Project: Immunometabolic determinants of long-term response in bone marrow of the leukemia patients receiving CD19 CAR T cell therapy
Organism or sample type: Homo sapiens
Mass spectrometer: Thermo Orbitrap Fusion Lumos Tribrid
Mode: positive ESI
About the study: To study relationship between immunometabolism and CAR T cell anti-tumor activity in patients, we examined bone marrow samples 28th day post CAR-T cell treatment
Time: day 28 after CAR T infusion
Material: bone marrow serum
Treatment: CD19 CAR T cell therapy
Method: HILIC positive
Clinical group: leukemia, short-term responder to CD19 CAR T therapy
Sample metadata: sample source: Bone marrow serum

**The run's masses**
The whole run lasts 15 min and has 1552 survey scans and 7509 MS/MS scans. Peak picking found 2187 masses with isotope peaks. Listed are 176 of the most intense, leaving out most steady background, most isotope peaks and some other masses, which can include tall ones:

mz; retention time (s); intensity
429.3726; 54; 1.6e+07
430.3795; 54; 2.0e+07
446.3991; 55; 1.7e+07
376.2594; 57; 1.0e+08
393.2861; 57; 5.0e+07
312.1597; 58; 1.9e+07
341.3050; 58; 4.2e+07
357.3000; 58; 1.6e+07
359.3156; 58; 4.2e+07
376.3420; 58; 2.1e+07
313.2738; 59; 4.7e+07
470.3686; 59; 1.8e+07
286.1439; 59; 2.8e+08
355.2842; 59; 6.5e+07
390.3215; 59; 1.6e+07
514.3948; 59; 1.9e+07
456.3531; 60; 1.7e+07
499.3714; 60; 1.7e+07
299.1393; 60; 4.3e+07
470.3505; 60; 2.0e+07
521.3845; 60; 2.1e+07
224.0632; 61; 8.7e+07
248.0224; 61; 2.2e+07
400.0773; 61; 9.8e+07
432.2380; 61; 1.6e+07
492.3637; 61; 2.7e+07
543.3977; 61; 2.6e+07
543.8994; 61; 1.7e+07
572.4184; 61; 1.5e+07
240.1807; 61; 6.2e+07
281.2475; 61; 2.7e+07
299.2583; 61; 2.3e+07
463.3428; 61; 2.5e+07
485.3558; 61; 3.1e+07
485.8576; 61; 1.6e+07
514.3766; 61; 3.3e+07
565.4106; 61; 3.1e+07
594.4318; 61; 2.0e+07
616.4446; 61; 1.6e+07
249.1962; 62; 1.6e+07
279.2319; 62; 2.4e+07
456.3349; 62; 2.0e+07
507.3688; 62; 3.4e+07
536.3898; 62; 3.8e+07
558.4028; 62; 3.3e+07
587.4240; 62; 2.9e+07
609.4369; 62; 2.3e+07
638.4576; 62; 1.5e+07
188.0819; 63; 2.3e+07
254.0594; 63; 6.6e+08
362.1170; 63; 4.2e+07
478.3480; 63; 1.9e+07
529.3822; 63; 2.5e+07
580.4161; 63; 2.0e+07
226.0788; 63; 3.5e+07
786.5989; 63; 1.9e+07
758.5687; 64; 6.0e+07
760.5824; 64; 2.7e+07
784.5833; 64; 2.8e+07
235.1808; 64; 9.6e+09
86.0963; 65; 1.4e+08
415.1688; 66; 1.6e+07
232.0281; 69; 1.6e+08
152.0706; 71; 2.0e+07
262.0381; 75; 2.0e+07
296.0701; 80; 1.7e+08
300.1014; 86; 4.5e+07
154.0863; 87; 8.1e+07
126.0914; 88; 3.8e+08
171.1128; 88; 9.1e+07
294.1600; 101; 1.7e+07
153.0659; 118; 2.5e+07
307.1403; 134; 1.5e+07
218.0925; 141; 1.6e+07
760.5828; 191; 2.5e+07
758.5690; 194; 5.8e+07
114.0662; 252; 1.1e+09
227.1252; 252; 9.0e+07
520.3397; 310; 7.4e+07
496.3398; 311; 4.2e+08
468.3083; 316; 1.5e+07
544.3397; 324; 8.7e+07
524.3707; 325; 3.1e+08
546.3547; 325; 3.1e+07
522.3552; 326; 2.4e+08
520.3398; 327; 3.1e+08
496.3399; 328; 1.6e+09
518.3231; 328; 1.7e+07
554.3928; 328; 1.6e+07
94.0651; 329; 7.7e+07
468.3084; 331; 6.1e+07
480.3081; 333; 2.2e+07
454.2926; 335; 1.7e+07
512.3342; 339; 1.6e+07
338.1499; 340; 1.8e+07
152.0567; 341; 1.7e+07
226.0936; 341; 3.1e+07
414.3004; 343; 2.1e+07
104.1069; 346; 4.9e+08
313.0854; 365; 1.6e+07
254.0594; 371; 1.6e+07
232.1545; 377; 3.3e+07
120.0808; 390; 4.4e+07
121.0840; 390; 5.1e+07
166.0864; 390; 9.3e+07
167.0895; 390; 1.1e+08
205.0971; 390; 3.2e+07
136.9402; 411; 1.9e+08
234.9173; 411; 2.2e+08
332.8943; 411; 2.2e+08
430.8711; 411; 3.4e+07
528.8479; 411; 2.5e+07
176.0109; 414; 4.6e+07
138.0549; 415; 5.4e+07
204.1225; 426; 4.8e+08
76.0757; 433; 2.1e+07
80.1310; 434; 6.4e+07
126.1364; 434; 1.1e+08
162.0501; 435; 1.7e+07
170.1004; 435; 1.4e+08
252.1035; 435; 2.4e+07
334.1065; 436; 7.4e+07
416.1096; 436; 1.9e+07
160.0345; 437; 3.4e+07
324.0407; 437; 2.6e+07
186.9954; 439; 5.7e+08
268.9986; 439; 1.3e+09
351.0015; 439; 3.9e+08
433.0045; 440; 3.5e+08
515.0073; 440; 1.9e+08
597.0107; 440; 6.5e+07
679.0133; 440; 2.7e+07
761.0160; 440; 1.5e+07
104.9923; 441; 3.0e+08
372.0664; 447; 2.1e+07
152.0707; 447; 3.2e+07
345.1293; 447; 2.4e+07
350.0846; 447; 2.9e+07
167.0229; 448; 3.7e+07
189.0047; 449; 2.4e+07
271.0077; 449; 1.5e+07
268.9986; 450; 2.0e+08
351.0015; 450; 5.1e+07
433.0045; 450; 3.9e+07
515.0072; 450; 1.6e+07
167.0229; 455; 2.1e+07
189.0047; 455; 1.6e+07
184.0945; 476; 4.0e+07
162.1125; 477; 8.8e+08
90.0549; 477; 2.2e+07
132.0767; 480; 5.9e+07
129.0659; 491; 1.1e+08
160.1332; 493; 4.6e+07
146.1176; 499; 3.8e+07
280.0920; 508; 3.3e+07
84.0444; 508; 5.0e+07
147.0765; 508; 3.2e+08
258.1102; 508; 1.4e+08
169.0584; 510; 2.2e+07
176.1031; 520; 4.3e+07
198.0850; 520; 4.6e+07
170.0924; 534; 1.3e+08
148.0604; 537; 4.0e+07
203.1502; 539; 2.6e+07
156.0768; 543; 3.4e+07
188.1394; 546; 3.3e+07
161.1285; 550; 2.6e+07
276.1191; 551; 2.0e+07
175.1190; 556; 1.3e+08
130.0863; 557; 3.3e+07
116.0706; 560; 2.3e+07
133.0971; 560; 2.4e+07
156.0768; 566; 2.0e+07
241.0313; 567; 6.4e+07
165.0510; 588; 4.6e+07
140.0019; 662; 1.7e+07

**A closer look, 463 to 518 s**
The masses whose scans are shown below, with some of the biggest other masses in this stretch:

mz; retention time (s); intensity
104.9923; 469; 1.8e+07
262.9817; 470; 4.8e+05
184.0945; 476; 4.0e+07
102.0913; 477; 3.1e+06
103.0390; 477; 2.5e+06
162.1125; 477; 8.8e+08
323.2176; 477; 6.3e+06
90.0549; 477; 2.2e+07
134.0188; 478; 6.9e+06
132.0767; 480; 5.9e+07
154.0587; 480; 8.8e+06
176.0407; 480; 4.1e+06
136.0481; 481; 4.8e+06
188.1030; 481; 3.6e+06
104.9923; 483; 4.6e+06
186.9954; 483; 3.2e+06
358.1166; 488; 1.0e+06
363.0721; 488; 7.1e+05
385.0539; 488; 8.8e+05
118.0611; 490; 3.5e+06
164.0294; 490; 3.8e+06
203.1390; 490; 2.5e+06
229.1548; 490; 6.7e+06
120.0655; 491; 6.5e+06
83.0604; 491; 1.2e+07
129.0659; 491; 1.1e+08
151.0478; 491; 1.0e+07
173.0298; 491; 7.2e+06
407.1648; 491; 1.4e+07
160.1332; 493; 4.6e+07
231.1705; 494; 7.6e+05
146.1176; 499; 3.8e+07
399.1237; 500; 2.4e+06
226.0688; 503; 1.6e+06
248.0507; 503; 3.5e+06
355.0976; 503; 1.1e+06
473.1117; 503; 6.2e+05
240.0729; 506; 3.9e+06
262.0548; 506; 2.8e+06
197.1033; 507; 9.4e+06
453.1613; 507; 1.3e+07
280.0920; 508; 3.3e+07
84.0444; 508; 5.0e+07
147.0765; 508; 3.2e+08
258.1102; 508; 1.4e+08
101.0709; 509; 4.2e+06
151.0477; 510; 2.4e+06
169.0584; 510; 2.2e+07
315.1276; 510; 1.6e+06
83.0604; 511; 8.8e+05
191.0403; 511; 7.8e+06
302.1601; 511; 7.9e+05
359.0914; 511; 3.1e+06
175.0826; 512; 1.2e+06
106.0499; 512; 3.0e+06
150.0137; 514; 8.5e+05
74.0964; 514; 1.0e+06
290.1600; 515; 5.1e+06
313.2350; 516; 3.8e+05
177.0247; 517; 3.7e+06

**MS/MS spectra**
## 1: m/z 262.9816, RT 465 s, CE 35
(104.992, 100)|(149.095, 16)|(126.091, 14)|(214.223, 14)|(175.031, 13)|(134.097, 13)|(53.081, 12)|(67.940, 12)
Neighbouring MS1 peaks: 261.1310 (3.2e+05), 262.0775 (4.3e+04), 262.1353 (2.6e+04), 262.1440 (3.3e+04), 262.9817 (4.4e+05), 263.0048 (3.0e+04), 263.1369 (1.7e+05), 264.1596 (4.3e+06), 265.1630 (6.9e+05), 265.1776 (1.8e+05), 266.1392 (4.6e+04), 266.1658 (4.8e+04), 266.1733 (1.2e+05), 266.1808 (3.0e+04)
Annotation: No formula scored well. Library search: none.

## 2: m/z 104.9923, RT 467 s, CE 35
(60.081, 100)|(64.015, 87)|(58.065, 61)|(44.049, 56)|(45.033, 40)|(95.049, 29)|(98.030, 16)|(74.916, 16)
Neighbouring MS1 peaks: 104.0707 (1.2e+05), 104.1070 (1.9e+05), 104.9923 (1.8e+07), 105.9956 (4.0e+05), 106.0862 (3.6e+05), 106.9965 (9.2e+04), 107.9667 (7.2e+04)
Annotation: No formula scored well. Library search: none.

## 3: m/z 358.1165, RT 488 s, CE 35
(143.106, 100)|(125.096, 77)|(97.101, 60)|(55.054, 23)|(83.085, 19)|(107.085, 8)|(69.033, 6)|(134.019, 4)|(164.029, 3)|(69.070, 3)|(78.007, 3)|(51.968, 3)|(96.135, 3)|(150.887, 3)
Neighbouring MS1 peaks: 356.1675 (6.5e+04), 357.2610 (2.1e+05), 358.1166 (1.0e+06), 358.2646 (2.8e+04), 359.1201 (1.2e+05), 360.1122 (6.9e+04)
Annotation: Ranked ion formulas (unconfirmed): C12H24NO9S+ 0.72; C14H21N3O6P+ 0.26. Under C12H24NO9S+: fragment formulas: 143.106 C8H15O2+, 125.096 C8H13O+, 107.085 C8H11+, 97.101 C7H13+, 83.085 C6H11+, 69.033 C4H5O+, 55.054 C4H7+. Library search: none.

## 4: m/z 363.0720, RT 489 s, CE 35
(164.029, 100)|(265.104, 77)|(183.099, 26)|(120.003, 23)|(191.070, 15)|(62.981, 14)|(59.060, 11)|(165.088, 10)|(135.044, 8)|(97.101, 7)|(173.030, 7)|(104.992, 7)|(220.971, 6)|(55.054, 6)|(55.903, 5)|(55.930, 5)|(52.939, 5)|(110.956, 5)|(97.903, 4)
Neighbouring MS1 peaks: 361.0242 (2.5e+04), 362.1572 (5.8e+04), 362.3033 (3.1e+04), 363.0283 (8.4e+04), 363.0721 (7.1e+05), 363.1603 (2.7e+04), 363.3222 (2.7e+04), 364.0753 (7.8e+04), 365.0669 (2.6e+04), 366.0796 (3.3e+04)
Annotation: Small ions: 97.101 C7H13+, 59.060 C2H7N2+, 55.054 C4H7+. Ranked ion formulas (unconfirmed): C18H19O4S2+ 0.31. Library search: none.

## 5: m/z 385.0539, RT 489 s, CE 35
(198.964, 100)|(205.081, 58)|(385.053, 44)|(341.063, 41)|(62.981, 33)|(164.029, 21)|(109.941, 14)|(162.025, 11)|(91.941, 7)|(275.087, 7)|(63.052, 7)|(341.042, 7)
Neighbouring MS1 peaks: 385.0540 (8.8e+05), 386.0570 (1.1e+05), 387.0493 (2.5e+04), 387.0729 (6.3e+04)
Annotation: Precursor loses CO2 to 341.063. Ranked ion formulas (unconfirmed): C13H14N4O8P+ 0.49. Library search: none.

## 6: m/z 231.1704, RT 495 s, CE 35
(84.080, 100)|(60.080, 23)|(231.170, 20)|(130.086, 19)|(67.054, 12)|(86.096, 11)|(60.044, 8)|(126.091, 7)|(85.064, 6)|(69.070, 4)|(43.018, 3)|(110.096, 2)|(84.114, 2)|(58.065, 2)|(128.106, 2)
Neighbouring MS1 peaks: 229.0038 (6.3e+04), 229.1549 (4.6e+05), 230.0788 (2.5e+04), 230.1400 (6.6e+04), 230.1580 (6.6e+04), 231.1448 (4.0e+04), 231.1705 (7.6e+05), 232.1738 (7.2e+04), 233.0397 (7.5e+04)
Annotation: Likely (5-acetamido-5-carboxypentyl)-trimethylazanium, CC(=O)NC(CCCC[N+](C)(C)C)C(=O)O (C11H23N2O3, [M]+). Confidence 0.76. Class: Carboxylic acids and derivatives.
Peak assignments: 60.044 C2H6NO+ (loss of C9H17NO2); 60.080 C3H10N+ protonated trimethylamine; 67.054 C5H7+ (loss of C6H16N2O3); 69.070 C5H9+ (loss of C6H14N2O3); 84.080 C5H10N+ (loss of C6H13NO3); 85.064 C5H9O+ (loss of C6H14N2O2); 86.096 C5H12N+ (loss of C6H11NO3); 126.091 C7H12NO+ (loss of C4H11NO2); 130.086 C6H12NO2+ (loss of C5H11NO); 231.170 C11H23N2O3+ (precursor)
Candidates for C11H23N2O3 [M]+, with the chance of each: (5-acetamido-5-carboxypentyl)-trimethylazanium, CC(=O)NC(CCCC[N+](C)(C)C)C(=O)O, p=76%; none of these, p=24%

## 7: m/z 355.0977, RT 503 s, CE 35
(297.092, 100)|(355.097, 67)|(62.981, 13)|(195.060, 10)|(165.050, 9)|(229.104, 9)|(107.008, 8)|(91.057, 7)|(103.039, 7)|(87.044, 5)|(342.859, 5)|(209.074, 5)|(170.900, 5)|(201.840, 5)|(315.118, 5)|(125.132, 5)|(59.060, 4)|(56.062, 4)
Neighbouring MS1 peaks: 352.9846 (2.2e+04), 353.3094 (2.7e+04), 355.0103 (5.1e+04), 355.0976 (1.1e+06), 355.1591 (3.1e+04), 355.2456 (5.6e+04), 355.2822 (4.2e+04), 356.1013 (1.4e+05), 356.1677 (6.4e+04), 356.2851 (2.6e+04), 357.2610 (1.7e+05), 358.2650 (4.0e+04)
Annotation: Small ions: 103.039 C4H7O3+, 87.044 C4H7O2+. No formula scored well. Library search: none.

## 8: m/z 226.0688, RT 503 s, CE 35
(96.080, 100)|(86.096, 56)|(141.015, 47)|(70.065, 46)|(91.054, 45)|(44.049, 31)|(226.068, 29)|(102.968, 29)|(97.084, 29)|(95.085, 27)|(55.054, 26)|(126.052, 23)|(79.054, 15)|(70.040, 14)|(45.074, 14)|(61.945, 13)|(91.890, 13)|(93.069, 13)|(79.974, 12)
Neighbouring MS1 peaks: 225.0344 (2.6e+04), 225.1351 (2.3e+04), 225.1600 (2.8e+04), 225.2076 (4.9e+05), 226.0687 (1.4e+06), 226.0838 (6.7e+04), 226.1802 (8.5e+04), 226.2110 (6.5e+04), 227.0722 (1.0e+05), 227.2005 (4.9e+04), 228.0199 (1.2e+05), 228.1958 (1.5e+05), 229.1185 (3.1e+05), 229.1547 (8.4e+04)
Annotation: C8H13NNaO5+; most likely C8H13NO5 as [M+Na]+. No structure assigned. This ion alone may not settle the call. Confidence 0.93.
Peak assignments: 44.049 C2H6N+ (loss of C6H7NaO5); 55.054 C4H7+ (loss of C4H6NNaO5); 70.065 C4H8N+ (loss of C4H5NaO5); 79.054 C6H7+ (loss of C2H6NNaO5); 86.096 C5H12N+ (loss of C3HNaO5); 91.054 C7H7+; 93.069 C7H9+ (loss of CH4NNaO5); 95.085 C7H11+ (loss of CH2NNaO5); 96.080 C6H10N+ (loss of C2H3NaO5); 126.052 C4H9NNaO2+ (loss of C4H4O3); 141.015 C4H6NaO4+ (loss of C4H7NO); 226.068 C8H13NNaO5+ (precursor)

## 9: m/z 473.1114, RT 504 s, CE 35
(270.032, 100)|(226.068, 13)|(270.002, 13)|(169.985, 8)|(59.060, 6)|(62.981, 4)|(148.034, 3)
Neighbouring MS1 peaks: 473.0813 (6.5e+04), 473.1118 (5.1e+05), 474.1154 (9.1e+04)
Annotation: Precursor loses C8H13NO5 to 270.032. Small ions: 59.060 C2H7N2+. No formula scored well. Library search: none.

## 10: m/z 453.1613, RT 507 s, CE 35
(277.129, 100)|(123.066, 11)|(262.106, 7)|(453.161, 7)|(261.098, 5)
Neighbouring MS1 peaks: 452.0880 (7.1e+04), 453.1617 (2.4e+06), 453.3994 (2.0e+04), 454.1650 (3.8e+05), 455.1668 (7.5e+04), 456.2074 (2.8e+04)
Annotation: C19H25N4O9+; most likely C19H24N4O9 as [M+H]+. No structure assigned. Confidence 0.91.
Peak assignments: 123.066 C5H7N4+; 261.098 C12H13N4O3+ (loss of C7H12O6); 262.106 C14H16NO4+ (loss of C5H9N3O5); 277.129 C13H17N4O3+ (loss of C6H8O6); 453.161 C19H25N4O9+ (precursor)

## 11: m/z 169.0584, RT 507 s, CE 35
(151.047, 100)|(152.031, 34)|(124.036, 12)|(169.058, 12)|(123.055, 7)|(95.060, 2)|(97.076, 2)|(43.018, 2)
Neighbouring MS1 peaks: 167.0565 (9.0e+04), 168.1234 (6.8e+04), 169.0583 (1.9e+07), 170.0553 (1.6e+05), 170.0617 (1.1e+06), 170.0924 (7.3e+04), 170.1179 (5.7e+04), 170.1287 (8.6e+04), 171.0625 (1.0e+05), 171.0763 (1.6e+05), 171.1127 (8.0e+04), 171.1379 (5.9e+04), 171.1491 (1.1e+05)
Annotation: Likely Glutamine, NC(=O)CCC(N)C(=O)O (C5H10N2O3, [M+Na]+). Confidence 0.81. Class: Carboxylic acids and derivatives.
Peak assignments: 124.036 C4H7NNaO2+ (loss of CH3NO); 151.047 C5H8N2NaO2+ (loss of H2O); 152.031 C5H7NNaO3+ (loss of NH3); 169.058 C5H10N2NaO3+ (precursor)
Candidates for C5H10N2O3 [M+Na]+, with the chance of each: Glutamine, NC(=O)CCC(N)C(=O)O, p=81%; none of these, p=19%

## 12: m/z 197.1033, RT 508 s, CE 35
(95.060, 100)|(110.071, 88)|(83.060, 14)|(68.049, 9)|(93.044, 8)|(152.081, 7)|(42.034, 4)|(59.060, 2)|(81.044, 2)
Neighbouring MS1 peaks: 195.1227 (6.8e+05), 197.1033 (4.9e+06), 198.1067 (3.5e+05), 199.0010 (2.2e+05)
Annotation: C8H13N4O2+; most likely C8H12N4O2 as [M+H]+. No structure assigned. Confidence 0.90.
Peak assignments: 68.049 C4H6N+ (loss of C4H7N3O2); 83.060 C4H7N2+ (loss of C4H6N2O2); 93.044 C5H5N2+ (loss of C3H8N2O2); 95.060 C5H7N2+ (loss of C3H6N2O2); 110.071 C5H8N3+ (loss of C3H5NO2); 152.081 C7H10N3O+ (loss of CH3NO)
Candidates for C8H12N4O2 [M+H]+, with the chance of each: 2-acetamido-3-(1H-imidazol-5-yl)propanamide, CC(=O)NC(Cc1cnc[nH]1)C(N)=O, p=43%; N-acetyl-2-amino-3-(1H-imidazol-5-yl)propanamide, CC(=O)NC(=O)C(N)Cc1cnc[nH]1, p=32%; none of these, p=25%

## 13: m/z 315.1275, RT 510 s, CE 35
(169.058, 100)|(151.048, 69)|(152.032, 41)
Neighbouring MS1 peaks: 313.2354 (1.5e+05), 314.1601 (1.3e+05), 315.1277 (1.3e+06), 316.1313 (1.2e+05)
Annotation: Appears at about the same time as scan 11, and together they fit one molecule, C5H10N2O3, as [M+Na]+ there and [2M+Na]+ here. The ion is then C10H20N4NaO6+.
Peak assignments: 151.048 C5H8N2NaO2+ (loss of C5H12N2O4); 152.032 C5H7NNaO3+ (loss of C5H13N3O3); 169.058 C5H10N2NaO3+ (loss of C5H10N2O3)

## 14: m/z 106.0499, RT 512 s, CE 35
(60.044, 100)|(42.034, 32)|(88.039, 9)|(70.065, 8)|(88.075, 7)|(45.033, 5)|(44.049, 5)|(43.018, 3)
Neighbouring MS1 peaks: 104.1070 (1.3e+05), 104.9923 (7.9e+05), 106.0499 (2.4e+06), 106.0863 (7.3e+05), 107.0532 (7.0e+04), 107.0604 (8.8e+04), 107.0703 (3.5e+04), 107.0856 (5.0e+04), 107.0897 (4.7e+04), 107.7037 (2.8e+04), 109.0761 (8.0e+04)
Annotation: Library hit: SERINE; C3H7NO3; [M+H]+; NC(CO)C(=O)O.
Peak assignments: 42.034 C2H4N+ (loss of CH2O2 + H2O); 43.018 C2H3O+ (loss of CH5NO2); 44.049 C2H6N+ (loss of CH2O3); 60.044 C2H6NO+ (loss of CH2O2); 88.039 C3H6NO2+ (loss of H2O)

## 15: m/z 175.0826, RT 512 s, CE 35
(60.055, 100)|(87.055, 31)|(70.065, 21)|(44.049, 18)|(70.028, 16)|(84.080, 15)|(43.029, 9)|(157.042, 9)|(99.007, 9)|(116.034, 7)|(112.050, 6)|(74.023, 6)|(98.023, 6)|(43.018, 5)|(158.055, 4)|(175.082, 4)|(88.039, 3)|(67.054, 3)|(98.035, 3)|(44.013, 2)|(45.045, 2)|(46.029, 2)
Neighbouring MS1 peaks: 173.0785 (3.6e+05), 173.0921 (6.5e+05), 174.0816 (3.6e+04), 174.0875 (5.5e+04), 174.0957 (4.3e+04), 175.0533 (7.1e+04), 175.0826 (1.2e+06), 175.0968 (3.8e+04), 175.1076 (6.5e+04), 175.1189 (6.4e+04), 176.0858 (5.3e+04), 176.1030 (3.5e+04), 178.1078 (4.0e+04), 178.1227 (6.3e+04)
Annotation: C5H11N4O3+; most likely C5H10N4O3 as [M+H]+. No structure assigned. Confidence 0.95. Class: Carboxylic acids and derivatives.
Peak assignments: 43.018 C2H3O+ (loss of C3H8N4O2); 44.049 C2H6N+ (loss of C3H5N3O3); 70.028 C3H4NO+ (loss of C2H7N3O2); 70.065 C4H8N+ (loss of CH3N3O3); 74.023 C2H4NO2+ (loss of C3H7N3O); 87.055 C3H7N2O+ (loss of C2H4N2O2); 98.023 C4H4NO2+ (loss of CH7N3O); 112.050 C4H6N3O+ (loss of CH5NO2); 116.034 C4H6NO3+ (loss of CH5N3); 158.055 C5H8N3O3+ (loss of NH3); 175.082 C5H11N4O3+ (precursor)
Candidates for C5H10N4O3 [M+H]+, with the chance of each: N=C(N)NC(CC(N)=O)C(=O)O (in silico), p=14%; N=C(N)NC(=O)CC(N)C(=O)O (in silico), p=8%; none of these, p=78%

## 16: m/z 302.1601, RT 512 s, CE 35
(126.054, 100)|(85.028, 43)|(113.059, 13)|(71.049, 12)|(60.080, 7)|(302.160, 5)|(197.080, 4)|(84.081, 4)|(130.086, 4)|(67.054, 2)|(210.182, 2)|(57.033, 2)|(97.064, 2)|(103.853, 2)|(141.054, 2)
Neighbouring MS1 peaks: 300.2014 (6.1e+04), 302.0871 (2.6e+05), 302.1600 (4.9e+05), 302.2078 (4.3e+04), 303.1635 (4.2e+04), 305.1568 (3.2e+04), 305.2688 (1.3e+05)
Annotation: [M+H]+ of CAR 7:2;O2, C14H23NO6 (rule-based lipid annotation).
Peak assignments: 60.080 C3H10N+; 71.049 C4H7O+; 85.028 C4H5O2+; 113.059 C6H9O2+ (loss of C8H15NO4); 126.054 C6H8NO2+ (loss of C8H16O4); 302.160 C14H24NO6+ (precursor)

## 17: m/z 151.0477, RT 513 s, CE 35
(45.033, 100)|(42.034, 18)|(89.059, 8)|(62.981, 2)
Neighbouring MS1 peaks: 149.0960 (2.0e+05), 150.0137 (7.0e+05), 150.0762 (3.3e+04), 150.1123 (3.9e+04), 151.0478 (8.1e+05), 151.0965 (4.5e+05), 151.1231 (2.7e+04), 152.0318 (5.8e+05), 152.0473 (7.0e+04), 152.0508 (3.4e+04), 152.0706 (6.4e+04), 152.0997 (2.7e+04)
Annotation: Appears at about the same time as scan 11, which has this ion among its fragments, so it may be a piece formed before the scan. Without that clue: Best ion formula, uncertain: C5H8N2NaO2+. This ion alone may not settle the call. Confidence 0.76.
Peak assignments: 42.034 C2H4N+ (loss of C3H4NNaO2); 45.033 C2H5O+ (loss of C3H3N2NaO)

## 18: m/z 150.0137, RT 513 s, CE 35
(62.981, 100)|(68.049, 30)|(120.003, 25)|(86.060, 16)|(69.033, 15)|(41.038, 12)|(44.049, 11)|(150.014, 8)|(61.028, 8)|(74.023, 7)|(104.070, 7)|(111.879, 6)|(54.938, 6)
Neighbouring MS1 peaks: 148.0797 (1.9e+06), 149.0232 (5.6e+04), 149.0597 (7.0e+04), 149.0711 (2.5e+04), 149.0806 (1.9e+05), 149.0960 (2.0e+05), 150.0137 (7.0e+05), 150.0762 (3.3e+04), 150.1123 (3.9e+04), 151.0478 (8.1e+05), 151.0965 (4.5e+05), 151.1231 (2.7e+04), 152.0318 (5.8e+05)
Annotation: Comes out with scan 14, and together they fit one molecule, C3H7NO3, as [M+H]+ there and [M+2Na-H]+ here. From this scan alone: Precursor loses CH2O to 120.003. No formula scored well. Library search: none.

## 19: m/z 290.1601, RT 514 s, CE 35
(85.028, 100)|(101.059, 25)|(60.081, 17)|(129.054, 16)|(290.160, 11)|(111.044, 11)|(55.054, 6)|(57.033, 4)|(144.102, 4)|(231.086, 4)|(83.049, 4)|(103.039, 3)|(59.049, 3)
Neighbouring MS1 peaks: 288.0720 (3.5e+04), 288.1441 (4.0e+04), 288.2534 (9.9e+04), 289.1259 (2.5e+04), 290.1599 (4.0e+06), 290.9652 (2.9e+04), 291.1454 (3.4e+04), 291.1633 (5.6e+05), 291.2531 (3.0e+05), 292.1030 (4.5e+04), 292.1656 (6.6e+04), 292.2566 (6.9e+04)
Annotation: Tentatively the lipid CAR 6:1;O2 (C13H23NO6, [M+H]+). Confidence 0.75.
Peak assignments: 55.054 C4H7+; 57.033 C3H5O+; 60.081 C3H10N+; 83.049 C5H7O+; 85.028 C4H5O2+; 101.059 C5H9O2+ (loss of C8H15NO4); 111.044 C6H7O2+ (loss of C7H17NO4); 129.054 C6H9O3+ (loss of C7H15NO3); 144.102 C7H14NO2+ (loss of C6H10O4); 231.086 C10H15O6+ (loss of C3H9N); 290.160 C13H24NO6+ (precursor)

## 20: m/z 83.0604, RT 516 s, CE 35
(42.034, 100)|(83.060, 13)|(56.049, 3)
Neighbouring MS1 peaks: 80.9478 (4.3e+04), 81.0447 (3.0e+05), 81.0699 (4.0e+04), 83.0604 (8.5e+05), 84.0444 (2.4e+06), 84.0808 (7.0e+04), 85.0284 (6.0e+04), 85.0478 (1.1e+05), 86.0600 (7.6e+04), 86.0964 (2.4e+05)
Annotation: The ion is C4H7N2+. Confidence 0.99.
Peak assignments: 42.034 C2H4N+ (loss of C2H3N); 83.060 C4H7N2+ (precursor)

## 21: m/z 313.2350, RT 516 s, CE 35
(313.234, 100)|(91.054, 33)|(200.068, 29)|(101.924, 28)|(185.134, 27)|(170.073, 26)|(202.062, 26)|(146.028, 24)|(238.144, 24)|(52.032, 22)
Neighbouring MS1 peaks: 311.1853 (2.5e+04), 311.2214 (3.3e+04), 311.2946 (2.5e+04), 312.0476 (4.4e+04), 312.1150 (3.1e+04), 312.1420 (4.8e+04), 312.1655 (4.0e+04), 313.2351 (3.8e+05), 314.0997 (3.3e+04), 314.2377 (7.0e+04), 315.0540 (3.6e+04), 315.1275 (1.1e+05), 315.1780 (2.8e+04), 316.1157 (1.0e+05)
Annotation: The ion is C16H34NaO4+. This ion alone may not settle the call.

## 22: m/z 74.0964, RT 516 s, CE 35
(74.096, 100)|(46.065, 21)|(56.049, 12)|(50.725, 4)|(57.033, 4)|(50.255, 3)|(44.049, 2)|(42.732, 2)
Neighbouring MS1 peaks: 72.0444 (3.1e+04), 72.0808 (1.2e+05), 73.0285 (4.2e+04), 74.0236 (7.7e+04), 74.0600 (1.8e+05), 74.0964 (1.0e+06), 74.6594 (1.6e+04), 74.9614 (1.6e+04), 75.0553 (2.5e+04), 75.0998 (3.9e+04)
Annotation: The ion is C4H12N+.

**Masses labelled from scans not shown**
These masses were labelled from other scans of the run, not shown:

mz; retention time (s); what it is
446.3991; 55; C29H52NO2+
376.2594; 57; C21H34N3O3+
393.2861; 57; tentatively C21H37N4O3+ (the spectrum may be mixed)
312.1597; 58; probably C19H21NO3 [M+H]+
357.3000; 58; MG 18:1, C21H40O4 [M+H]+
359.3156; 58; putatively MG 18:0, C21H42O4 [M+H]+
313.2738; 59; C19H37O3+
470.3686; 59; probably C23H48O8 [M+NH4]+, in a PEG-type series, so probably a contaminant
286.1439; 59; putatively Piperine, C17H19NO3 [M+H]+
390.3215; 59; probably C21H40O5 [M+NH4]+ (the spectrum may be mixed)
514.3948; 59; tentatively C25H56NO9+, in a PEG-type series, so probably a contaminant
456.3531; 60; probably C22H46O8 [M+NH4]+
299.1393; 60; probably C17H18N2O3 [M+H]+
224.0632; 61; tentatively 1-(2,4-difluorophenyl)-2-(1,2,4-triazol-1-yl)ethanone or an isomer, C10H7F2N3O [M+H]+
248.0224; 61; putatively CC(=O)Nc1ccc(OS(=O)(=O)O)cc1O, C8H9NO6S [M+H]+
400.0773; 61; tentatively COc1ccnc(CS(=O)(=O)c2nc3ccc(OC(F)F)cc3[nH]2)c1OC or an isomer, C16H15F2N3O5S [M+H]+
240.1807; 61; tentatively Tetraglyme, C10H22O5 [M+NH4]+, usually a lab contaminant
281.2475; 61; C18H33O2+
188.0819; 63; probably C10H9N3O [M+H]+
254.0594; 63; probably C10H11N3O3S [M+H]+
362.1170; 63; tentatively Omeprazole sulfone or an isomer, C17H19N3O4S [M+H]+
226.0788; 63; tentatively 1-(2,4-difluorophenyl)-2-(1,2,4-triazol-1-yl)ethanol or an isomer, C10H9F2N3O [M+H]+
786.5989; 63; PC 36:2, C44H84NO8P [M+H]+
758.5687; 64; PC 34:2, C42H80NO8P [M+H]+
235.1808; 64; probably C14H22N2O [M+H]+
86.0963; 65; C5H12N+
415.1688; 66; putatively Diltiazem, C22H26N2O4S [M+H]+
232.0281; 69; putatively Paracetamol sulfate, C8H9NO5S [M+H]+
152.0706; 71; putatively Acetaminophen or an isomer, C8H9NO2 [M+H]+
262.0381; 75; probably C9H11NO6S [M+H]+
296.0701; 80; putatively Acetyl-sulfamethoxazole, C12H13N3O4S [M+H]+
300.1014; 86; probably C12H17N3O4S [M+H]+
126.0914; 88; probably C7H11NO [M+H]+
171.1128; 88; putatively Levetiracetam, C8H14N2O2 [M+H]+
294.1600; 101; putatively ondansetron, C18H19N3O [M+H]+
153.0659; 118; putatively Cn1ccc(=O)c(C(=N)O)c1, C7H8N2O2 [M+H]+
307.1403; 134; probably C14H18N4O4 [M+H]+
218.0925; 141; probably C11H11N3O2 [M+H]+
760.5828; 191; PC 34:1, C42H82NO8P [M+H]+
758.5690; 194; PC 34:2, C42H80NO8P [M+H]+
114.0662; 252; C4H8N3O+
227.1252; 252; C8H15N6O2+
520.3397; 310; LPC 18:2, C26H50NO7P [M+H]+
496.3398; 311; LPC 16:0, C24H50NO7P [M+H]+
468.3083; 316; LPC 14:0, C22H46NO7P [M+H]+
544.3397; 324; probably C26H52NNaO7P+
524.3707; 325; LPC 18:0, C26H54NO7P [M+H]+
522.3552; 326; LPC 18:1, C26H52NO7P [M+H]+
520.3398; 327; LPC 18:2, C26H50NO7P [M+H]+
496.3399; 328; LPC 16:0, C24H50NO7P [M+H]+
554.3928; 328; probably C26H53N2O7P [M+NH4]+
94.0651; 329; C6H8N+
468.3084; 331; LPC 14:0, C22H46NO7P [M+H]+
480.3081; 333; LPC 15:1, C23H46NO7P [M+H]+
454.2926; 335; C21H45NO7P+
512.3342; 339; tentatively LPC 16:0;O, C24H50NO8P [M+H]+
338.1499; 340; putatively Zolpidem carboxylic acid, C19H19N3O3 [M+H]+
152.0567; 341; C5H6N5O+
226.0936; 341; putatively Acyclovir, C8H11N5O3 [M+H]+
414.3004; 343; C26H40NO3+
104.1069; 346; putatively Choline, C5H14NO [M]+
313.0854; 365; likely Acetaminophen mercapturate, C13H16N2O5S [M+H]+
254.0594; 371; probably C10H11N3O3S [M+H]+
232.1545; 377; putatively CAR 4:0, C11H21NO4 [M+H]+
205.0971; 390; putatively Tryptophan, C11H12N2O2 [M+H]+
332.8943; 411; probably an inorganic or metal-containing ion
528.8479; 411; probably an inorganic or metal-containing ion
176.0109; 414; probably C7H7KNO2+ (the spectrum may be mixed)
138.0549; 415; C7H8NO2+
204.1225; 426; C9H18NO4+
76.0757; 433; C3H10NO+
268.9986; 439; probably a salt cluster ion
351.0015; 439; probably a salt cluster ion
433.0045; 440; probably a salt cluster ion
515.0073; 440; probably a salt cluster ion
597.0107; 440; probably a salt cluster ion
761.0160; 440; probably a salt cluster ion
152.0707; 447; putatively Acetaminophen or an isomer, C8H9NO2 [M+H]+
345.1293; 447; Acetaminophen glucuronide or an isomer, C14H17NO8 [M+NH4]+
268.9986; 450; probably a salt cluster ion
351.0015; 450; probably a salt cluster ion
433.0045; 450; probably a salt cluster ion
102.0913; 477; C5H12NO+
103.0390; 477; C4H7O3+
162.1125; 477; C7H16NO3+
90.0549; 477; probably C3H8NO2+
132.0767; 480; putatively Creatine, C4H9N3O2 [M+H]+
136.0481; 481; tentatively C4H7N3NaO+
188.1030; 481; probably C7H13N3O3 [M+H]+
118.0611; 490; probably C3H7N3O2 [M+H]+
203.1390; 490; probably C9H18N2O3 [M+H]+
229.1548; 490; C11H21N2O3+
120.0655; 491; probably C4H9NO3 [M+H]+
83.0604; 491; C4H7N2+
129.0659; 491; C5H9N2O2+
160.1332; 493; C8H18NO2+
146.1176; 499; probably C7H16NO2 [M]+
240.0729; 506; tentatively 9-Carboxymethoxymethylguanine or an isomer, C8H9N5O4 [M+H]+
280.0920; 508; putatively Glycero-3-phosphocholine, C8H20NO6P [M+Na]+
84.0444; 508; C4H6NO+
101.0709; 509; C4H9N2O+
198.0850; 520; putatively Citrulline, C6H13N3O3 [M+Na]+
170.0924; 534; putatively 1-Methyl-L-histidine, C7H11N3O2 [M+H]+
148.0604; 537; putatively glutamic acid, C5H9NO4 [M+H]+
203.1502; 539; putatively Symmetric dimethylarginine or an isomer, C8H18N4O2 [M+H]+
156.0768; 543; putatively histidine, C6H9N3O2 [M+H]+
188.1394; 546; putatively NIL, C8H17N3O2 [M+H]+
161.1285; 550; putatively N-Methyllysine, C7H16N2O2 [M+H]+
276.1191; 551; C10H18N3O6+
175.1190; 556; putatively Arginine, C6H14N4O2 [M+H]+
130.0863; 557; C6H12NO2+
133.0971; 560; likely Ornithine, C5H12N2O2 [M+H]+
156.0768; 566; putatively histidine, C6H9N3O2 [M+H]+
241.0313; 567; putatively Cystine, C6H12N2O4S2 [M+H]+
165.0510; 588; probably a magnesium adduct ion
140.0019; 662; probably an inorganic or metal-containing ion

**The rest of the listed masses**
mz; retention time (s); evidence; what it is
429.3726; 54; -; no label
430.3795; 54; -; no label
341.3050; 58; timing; probably [M+H-H2O]+ of the molecule that gives 359.3156 (putatively MG 18:0)
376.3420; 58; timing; probably [M+NH4]+ of the molecule that gives 359.3156 (putatively MG 18:0)
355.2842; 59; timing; probably [M+H-H2O]+ of the molecule that gives 390.3215 (C21H40O5)
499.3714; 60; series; likely an ethoxylated polymer, in a series 44.026 Da apart in neutral mass
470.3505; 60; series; likely an ethoxylated polymer, in a series 44.026 Da apart in neutral mass
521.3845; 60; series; likely an ethoxylated polymer, in a series 44.026 Da apart in neutral mass
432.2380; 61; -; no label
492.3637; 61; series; likely an ethoxylated polymer, in a series 44.026 Da apart in neutral mass
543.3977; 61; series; likely an ethoxylated polymer, in a series 44.026 Da apart in neutral mass
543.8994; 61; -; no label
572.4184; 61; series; likely an ethoxylated polymer, in a series 44.026 Da apart in neutral mass
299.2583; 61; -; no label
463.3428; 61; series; likely an ethoxylated polymer, in a series 44.026 Da apart in neutral mass
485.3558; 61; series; likely an ethoxylated polymer, in a series 44.026 Da apart in neutral mass
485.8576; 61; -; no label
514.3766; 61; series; likely an ethoxylated polymer, in a series 44.026 Da apart in neutral mass
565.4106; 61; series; likely an ethoxylated polymer, in a series 44.026 Da apart in neutral mass
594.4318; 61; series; likely an ethoxylated polymer, in a series 44.026 Da apart in neutral mass
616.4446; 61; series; likely an ethoxylated polymer, in a series 44.026 Da apart in neutral mass
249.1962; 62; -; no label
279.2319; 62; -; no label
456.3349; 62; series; likely an ethoxylated polymer, in a series 44.026 Da apart in neutral mass
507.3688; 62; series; likely an ethoxylated polymer, in a series 44.026 Da apart in neutral mass
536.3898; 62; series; likely an ethoxylated polymer, in a series 44.026 Da apart in neutral mass
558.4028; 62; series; likely an ethoxylated polymer, in a series 44.026 Da apart in neutral mass
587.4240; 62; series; likely an ethoxylated polymer, in a series 44.026 Da apart in neutral mass
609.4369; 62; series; likely an ethoxylated polymer, in a series 44.026 Da apart in neutral mass
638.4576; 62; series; likely an ethoxylated polymer, in a series 44.026 Da apart in neutral mass
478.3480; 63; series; likely an ethoxylated polymer, in a series 44.026 Da apart in neutral mass
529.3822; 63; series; likely an ethoxylated polymer, in a series 44.026 Da apart in neutral mass
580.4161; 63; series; likely an ethoxylated polymer, in a series 44.026 Da apart in neutral mass
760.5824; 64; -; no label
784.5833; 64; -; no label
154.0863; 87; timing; probably [M+H-NH3]+ of the molecule that gives 171.1128 (putatively Levetiracetam)
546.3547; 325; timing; probably [M+Na]+ of the molecule that gives 524.3707 (LPC 18:0)
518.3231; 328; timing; probably [M+Na]+ of the molecule that gives 496.3399 (LPC 16:0)
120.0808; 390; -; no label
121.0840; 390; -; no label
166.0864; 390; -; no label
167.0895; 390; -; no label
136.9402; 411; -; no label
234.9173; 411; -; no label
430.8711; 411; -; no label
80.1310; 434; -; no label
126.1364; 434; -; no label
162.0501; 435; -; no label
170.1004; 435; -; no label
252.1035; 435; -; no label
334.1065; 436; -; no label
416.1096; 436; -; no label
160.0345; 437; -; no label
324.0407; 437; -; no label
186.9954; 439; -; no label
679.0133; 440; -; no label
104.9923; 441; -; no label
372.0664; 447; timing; probably [M+2Na-H]+ of the molecule that gives 345.1293 (Acetaminophen glucuronide or an isomer)
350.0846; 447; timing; probably [M+Na]+ of the molecule that gives 345.1293 (Acetaminophen glucuronide or an isomer)
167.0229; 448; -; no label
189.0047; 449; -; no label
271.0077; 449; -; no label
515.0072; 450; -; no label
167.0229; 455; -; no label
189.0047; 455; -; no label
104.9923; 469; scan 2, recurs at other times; no label (perhaps background, or a peak's tail)
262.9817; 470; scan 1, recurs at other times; no label (perhaps background, or a peak's tail)
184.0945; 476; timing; probably [M+Na]+ of the molecule that gives 162.1125 (C7H15NO3)
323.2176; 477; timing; probably [2M+H]+ of the molecule that gives 162.1125 (C7H15NO3)
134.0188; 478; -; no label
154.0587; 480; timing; probably [M+Na]+ of the molecule that gives 132.0767 (putatively Creatine)
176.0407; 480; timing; probably [M+2Na-H]+ of the molecule that gives 132.0767 (putatively Creatine)
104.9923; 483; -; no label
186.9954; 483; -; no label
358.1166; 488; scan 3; no label
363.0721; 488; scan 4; no label
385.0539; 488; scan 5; no label
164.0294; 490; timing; probably [M+2Na-H]+ of the molecule that gives 120.0655 (C4H9NO3)
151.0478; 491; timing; probably [M+Na]+ of the molecule that gives 129.0659 (C5H8N2O2)
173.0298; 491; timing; probably [M+2Na-H]+ of the molecule that gives 129.0659 (C5H8N2O2)
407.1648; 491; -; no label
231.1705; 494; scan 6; likely (5-acetamido-5-carboxypentyl)-trimethylazanium, C11H23N2O3 [M]+
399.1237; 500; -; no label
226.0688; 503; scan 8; probably C8H13NO5 [M+Na]+
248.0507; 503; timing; probably [M+2Na-H]+ of the molecule that gives 226.0688 (C8H13NO5)
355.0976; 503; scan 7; no label
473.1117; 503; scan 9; no label
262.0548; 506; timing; probably [M+Na]+ of the molecule that gives 240.0729 (tentatively 9-Carboxymethoxymethylguanine or an isomer)
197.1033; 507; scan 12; probably C8H12N4O2 [M+H]+
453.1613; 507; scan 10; probably C19H24N4O9 [M+H]+
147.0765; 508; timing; probably [M+H]+ of the molecule that gives 169.0584 (likely Glutamine)
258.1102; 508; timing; probably [M+H]+ of the molecule that gives 280.0920 (putatively Glycero-3-phosphocholine)
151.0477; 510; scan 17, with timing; C5H8N2NaO2+, probably an in-source fragment of the molecule that gives 169.0584 (likely Glutamine)
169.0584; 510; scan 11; likely Glutamine, C5H10N2O3 [M+Na]+
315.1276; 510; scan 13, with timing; probably [2M+Na]+ of the molecule that gives 169.0584 (likely Glutamine)
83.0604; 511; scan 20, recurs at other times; C4H7N2+ (perhaps background, or a peak's tail)
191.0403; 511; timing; probably [M+2Na-H]+ of the molecule that gives 169.0584 (likely Glutamine)
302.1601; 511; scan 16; CAR 7:2;O2, C14H23NO6 [M+H]+
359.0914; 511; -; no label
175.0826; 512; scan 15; probably C5H10N4O3 [M+H]+
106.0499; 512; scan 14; putatively SERINE, C3H7NO3 [M+H]+
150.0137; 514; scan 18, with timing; probably [M+2Na-H]+ of the molecule that gives 106.0499 (putatively SERINE)
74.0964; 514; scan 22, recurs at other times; probably C4H12N+ (perhaps background, or a peak's tail)
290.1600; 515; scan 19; tentatively CAR 6:1;O2, C13H23NO6 [M+H]+
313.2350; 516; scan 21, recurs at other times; probably C16H34NaO4+ (perhaps background, or a peak's tail)
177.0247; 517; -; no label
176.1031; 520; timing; probably [M+H]+ of the molecule that gives 198.0850 (putatively Citrulline)
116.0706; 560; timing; probably [M+H-NH3]+ of the molecule that gives 133.0971 (likely Ornithine)

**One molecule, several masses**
- At 58 s, 3 masses probably come from one molecule, putatively MG 18:0 (C21H42O4): 359.3156 [M+H]+, 376.3420 [M+NH4]+ and 341.3050 [M+H-H2O]+.
- At 59 s, 2 masses probably come from one molecule, C21H40O5: 390.3215 [M+NH4]+ and 355.2842 [M+H-H2O]+.
- At 88 s, 2 masses probably come from one molecule, putatively Levetiracetam (C8H14N2O2): 171.1128 [M+H]+ and 154.0863 [M+H-NH3]+.
- At 325 s, 2 masses probably come from one molecule, LPC 18:0 (C26H54NO7P): 524.3707 [M+H]+ and 546.3547 [M+Na]+.
- At 328 s, 2 masses probably come from one molecule, LPC 16:0 (C24H50NO7P): 496.3399 [M+H]+ and 518.3231 [M+Na]+.
- At 447 s, 3 masses probably come from one molecule, Acetaminophen glucuronide or an isomer (C14H17NO8): 345.1293 [M+NH4]+, 350.0846 [M+Na]+ and 372.0664 [M+2Na-H]+.
- At 477 s, 3 masses probably come from one molecule, C7H15NO3: 162.1125 [M+H]+, 184.0945 [M+Na]+ and 323.2176 [2M+H]+.
- At 480 s, 3 masses probably come from one molecule, putatively Creatine (C4H9N3O2): 132.0767 [M+H]+, 154.0587 [M+Na]+ and 176.0407 [M+2Na-H]+.
- At 491 s, 2 masses probably come from one molecule, C4H9NO3: 120.0655 [M+H]+ and 164.0294 [M+2Na-H]+.
- At 491 s, 3 masses probably come from one molecule, C5H8N2O2: 129.0659 [M+H]+, 151.0478 [M+Na]+ and 173.0298 [M+2Na-H]+.
- At 503 s, 2 masses probably come from one molecule, C8H13NO5: 226.0688 [M+Na]+ and 248.0507 [M+2Na-H]+.
- At 506 s, 2 masses probably come from one molecule, tentatively 9-Carboxymethoxymethylguanine or an isomer (C8H9N5O4): 240.0729 [M+H]+ and 262.0548 [M+Na]+.
- At 508 s, 2 masses probably come from one molecule, putatively Glycero-3-phosphocholine (C8H20NO6P): 280.0920 [M+Na]+ and 258.1102 [M+H]+.
- At 510 s, 5 masses probably come from one molecule, likely Glutamine (C5H10N2O3): 169.0584 [M+Na]+, 147.0765 [M+H]+, 191.0403 [M+2Na-H]+, 315.1276 [2M+Na]+ and 151.0477 fragment.
- At 512 s, 2 masses probably come from one molecule, putatively SERINE (C3H7NO3): 106.0499 [M+H]+ and 150.0137 [M+2Na-H]+.
- At 520 s, 2 masses probably come from one molecule, putatively Citrulline (C6H13N3O3): 198.0850 [M+Na]+ and 176.1031 [M+H]+.
- At 560 s, 2 masses probably come from one molecule, likely Ornithine (C5H12N2O2): 133.0971 [M+H]+ and 116.0706 [M+H-NH3]+.